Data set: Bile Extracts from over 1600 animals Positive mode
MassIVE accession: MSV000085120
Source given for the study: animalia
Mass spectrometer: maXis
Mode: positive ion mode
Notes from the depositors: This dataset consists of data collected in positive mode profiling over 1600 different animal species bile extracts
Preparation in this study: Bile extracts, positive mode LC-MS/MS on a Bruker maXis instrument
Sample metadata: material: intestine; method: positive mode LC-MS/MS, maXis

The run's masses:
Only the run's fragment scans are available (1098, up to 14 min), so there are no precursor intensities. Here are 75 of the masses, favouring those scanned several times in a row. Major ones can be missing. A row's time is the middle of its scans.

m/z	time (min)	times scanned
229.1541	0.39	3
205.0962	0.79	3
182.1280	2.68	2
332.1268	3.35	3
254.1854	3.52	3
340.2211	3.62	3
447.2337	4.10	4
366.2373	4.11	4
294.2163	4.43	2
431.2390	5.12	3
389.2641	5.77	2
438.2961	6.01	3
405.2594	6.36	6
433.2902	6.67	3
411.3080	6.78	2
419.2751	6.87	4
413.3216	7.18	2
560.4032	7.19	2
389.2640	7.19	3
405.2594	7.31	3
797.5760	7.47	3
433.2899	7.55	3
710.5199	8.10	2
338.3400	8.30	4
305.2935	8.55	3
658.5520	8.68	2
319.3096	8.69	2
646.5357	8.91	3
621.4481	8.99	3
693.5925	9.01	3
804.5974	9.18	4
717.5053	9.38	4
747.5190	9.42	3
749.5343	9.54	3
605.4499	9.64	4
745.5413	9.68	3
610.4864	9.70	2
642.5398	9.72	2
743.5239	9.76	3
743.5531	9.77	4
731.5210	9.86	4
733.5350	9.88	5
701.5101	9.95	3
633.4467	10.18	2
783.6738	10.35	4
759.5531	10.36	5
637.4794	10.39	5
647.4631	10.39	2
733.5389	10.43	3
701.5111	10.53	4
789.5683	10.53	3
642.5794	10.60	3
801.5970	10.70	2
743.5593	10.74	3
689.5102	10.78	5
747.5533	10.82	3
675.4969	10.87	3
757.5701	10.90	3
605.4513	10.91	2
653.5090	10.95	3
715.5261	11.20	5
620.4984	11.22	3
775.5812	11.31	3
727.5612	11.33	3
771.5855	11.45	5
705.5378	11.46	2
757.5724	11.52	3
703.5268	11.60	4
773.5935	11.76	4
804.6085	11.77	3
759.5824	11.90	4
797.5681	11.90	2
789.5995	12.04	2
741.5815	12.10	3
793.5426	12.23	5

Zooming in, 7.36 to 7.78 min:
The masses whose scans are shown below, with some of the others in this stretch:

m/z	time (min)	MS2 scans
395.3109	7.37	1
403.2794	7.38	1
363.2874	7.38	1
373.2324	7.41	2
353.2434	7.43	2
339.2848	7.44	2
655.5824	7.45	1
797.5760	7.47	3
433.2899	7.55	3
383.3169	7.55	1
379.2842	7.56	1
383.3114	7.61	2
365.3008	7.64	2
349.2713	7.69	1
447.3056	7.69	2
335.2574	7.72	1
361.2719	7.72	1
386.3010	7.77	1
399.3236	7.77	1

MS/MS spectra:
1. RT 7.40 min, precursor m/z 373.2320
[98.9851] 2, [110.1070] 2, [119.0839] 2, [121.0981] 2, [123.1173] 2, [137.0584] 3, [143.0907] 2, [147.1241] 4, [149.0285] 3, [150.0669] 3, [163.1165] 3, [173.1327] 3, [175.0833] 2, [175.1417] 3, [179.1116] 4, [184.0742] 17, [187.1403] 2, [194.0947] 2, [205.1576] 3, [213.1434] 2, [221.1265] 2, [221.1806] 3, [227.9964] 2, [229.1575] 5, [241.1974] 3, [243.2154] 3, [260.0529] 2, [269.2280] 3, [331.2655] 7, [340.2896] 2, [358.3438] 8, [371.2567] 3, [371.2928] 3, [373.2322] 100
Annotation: Small ions: 173.1327 C13H17+, 147.1241 C5H15N4O+, 143.0907 C5H11N4O+, 123.1173 C9H15+. No formula scored well. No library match.

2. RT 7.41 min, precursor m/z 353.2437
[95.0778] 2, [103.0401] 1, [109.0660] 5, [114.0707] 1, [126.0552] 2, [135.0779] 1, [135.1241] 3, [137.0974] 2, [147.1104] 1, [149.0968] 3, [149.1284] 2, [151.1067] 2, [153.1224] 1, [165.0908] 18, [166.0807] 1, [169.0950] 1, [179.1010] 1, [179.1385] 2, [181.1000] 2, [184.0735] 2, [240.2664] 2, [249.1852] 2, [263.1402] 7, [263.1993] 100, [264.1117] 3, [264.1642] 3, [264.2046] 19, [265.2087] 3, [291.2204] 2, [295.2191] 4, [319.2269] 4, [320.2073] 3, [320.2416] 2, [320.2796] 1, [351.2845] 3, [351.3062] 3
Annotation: The ion is C22H34NaO2+. Another ion of the same compound would help confirm this. Confidence 0.95.
Fragment ions:
  165.0908 C10H13O2+

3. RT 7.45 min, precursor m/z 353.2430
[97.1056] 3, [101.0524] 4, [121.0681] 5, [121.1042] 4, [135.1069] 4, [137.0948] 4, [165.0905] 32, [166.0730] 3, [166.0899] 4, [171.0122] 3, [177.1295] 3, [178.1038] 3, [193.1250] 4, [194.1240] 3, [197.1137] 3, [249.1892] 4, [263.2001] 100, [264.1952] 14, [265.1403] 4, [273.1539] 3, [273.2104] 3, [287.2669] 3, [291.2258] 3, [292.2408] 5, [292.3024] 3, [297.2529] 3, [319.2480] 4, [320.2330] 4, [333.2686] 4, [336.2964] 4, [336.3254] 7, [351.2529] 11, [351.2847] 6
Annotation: Ranked ion formulas (unconfirmed): C19H33N2O4+ 0.15. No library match.

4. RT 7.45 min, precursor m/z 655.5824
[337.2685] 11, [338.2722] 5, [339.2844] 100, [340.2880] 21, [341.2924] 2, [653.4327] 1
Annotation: The ion is C38H80NaO6+. Confidence 0.91.
Fragment ions:
  339.2844 C19H40NaO3+

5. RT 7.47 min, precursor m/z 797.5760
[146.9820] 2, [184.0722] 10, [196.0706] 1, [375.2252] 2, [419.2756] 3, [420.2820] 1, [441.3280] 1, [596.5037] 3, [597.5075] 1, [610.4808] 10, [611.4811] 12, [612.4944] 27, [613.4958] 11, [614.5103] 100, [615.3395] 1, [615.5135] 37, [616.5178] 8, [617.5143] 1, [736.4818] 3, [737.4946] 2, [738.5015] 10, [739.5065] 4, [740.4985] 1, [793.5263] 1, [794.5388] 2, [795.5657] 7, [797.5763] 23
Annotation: Tentative composition C42H83N2NaO8P+. Confidence 0.57.
Fragment ions:
  738.5015 C39H74NNaO8P+ (loss of C3H9N)
  797.5763 C42H83N2NaO8P+ (precursor)

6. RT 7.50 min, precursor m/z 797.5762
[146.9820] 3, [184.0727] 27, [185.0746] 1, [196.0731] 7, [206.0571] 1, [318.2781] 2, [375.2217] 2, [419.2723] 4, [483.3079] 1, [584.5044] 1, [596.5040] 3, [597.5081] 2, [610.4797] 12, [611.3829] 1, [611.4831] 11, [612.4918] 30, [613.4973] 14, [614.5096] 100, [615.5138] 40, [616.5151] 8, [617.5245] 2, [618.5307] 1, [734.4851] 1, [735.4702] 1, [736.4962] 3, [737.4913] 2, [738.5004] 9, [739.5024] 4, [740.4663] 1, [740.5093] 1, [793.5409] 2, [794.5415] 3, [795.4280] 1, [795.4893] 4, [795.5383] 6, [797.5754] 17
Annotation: Tentative composition C42H83N2NaO8P+. Confidence 0.57.
Fragment ions:
  738.5004 C39H74NNaO8P+ (loss of C3H9N)
  797.5754 C42H83N2NaO8P+ (precursor)

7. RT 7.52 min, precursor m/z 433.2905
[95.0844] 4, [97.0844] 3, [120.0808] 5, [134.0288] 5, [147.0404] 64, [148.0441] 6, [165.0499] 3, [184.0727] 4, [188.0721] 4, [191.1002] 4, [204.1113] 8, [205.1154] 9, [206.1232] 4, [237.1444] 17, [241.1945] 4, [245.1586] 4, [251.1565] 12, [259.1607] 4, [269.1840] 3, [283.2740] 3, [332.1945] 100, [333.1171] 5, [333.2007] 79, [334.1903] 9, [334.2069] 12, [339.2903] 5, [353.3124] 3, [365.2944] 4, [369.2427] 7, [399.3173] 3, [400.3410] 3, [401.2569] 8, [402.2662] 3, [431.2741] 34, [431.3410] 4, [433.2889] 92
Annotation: Tentative composition C24H42NaO5+. Possibly formed in the source. Confidence 0.86.
Fragment ions:
  95.0844 C7H11+
  147.0404 C7H8NaO2+
  237.1444 C12H22NaO3+
  333.2007 C18H30NaO4+
  339.2903 C21H39O3+ (loss of C3H3NaO2)
  433.2889 C24H42NaO5+ (precursor)

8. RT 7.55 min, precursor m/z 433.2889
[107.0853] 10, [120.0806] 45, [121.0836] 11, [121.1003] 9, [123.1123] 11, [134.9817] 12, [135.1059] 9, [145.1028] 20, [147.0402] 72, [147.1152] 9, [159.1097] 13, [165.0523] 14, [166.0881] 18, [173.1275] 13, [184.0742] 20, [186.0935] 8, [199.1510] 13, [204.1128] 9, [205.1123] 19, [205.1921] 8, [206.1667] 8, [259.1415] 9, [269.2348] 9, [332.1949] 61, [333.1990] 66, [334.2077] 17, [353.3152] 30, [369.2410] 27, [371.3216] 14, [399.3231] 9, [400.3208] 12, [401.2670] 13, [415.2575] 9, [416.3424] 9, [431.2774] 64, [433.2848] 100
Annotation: Small ions: 120.0806 C8H10N+, 107.0853 C8H11+. Often a marker: 120.0806 (phenylalanine immonium); isomers are possible. No formula scored well. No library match.

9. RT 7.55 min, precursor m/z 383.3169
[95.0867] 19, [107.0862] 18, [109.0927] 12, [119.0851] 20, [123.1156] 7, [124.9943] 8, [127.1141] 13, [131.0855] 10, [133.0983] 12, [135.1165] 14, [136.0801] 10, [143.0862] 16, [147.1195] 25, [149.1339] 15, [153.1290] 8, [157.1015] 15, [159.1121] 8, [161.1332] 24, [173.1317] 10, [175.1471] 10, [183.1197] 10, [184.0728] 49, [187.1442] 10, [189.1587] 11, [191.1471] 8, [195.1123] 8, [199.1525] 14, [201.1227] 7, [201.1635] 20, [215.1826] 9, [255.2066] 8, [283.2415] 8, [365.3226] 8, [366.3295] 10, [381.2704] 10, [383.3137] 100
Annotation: Small ions: 157.1015 C12H13+, 135.1165 C10H15+, 131.0855 C10H11+, 119.0851 C9H11+, 107.0862 C8H11+. No formula scored well. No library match.

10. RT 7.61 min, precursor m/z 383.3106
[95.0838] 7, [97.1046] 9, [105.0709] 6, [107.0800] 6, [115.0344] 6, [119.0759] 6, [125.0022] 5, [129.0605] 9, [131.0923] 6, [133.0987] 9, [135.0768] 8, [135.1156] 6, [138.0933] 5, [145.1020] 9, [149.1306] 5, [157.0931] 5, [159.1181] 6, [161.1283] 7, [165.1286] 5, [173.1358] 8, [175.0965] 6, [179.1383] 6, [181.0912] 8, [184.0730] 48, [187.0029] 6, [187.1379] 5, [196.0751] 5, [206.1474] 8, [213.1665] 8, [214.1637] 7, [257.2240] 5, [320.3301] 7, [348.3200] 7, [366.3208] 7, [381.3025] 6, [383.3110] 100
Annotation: Small ions: 107.0800 C3H11N2O2+. No formula scored well. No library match.

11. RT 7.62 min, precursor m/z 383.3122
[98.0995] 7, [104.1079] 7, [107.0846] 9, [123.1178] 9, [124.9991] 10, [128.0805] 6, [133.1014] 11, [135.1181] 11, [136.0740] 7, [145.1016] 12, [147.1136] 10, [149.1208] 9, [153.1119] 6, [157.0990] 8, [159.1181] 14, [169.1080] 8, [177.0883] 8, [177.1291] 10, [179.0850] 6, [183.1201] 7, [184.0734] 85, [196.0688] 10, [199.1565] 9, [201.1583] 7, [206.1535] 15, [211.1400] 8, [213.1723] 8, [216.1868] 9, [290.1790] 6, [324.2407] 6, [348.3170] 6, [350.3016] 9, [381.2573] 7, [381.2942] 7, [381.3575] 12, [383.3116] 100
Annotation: Small ions: 145.1016 C11H13+, 133.1014 C10H13+, 123.1178 C9H15+, 104.1079 C5H14NO+. No formula scored well. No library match.

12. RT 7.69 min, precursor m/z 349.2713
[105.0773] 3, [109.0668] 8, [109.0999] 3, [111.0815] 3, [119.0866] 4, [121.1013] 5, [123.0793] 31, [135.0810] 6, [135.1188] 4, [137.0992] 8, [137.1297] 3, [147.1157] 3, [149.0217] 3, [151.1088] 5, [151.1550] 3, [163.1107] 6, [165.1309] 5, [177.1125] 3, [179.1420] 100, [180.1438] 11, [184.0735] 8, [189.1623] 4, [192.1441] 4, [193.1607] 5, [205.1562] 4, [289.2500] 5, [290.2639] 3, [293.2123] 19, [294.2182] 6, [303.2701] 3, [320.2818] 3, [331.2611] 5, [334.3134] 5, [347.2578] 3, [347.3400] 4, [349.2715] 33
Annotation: [M+H]+ of C22H36O3; a weak lead is 12,15-Epoxy-13,14-dimethyleicosa-10,12,14-trienoic acid, CCCCCc1oc(C=CCCCCCCCCC(=O)O)c(C)c1C or something close to it. Confidence 0.50.
Fragment ions:
  121.1013 C9H13+
  123.0793 C8H11O+
  135.0810 C9H11O+
  163.1107 C11H15O+
  179.1420 C12H19O+
  189.1623 C14H21+
  289.2500 C20H33O+ (loss of C2H4O2)
  293.2123 C18H29O3+ (loss of C4H8)
  331.2611 C22H35O2+ (loss of H2O)
  349.2715 C22H37O3+ (precursor)
Candidates for C22H36O3 [M+H]+, with the chance of each:
  12,15-Epoxy-13,14-dimethyleicosa-10,12,14-trienoic acid, CCCCCc1oc(C=CCCCCCCCCC(=O)O)c(C)c1C (29%)
  10-(4-octylfuran-3-yl)dec-8-enoic acid, CCCCCCCCc1cocc1CC=CCCCCCCC(=O)O (4%)
  other (67%)

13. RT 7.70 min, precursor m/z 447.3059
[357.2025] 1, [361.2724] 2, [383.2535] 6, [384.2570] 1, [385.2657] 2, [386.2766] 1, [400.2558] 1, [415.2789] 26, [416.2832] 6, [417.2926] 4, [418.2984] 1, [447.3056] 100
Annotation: Neutral losses: CH4O to 415.2789. Ranked ion formulas (unconfirmed): C22H43N2O7+ 0.09. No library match.

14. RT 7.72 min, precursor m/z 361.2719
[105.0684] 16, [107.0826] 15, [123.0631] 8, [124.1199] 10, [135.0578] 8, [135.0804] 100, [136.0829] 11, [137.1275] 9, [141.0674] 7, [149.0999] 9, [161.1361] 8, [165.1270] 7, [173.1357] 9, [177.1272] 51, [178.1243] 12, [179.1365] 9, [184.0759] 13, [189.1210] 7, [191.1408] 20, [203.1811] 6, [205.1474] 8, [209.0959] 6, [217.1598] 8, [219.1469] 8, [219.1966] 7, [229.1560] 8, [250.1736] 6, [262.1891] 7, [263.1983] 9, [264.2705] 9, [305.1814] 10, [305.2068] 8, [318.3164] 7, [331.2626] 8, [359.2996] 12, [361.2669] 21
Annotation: Tentative composition C23H37O3+. Confidence 0.88.
Fragment ions:
  105.0684 C8H9+
  135.0804 C9H11O+
  165.1270 C11H17O+
  177.1272 C12H17O+
  191.1408 C13H19O+
  217.1598 C15H21O+
  219.1966 C12H27O3+
  229.1560 C16H21O+
  263.1983 C17H27O2+ (loss of C6H10O)
  331.2626 C22H35O2+ (loss of CH2O)

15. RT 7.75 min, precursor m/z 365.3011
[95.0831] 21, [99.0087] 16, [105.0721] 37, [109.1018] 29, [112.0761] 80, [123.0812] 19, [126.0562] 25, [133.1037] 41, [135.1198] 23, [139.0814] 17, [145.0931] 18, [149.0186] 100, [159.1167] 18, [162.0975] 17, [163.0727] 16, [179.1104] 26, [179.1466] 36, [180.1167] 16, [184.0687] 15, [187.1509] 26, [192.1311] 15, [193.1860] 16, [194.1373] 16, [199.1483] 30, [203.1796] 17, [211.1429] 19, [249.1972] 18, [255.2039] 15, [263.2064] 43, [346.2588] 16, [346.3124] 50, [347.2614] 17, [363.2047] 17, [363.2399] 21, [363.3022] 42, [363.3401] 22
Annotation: Small ions: 159.1167 C12H15+, 123.0812 C8H11O+, 109.1018 C8H13+, 99.0087 C4H3O3+. No formula scored well. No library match.

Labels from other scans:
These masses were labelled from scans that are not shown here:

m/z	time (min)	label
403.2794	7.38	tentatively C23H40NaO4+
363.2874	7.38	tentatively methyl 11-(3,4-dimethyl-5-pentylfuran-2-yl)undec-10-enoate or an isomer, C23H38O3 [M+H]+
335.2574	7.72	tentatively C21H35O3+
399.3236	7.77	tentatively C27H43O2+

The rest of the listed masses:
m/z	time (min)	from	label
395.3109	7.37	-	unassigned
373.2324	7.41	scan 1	unassigned
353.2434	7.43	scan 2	probably C22H34NaO2+
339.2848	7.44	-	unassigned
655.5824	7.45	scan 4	C38H80NaO6+
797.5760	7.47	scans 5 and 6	tentatively C42H83N2NaO8P+
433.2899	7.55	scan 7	tentatively C24H42NaO5+
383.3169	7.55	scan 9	unassigned
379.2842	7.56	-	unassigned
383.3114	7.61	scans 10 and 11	unassigned
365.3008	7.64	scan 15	unassigned
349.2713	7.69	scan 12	tentatively 12,15-Epoxy-13,14-dimethyleicosa-10,12,14-trienoic acid or an isomer, C22H36O3 [M+H]+
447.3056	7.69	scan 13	unassigned
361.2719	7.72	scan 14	tentatively C23H37O3+
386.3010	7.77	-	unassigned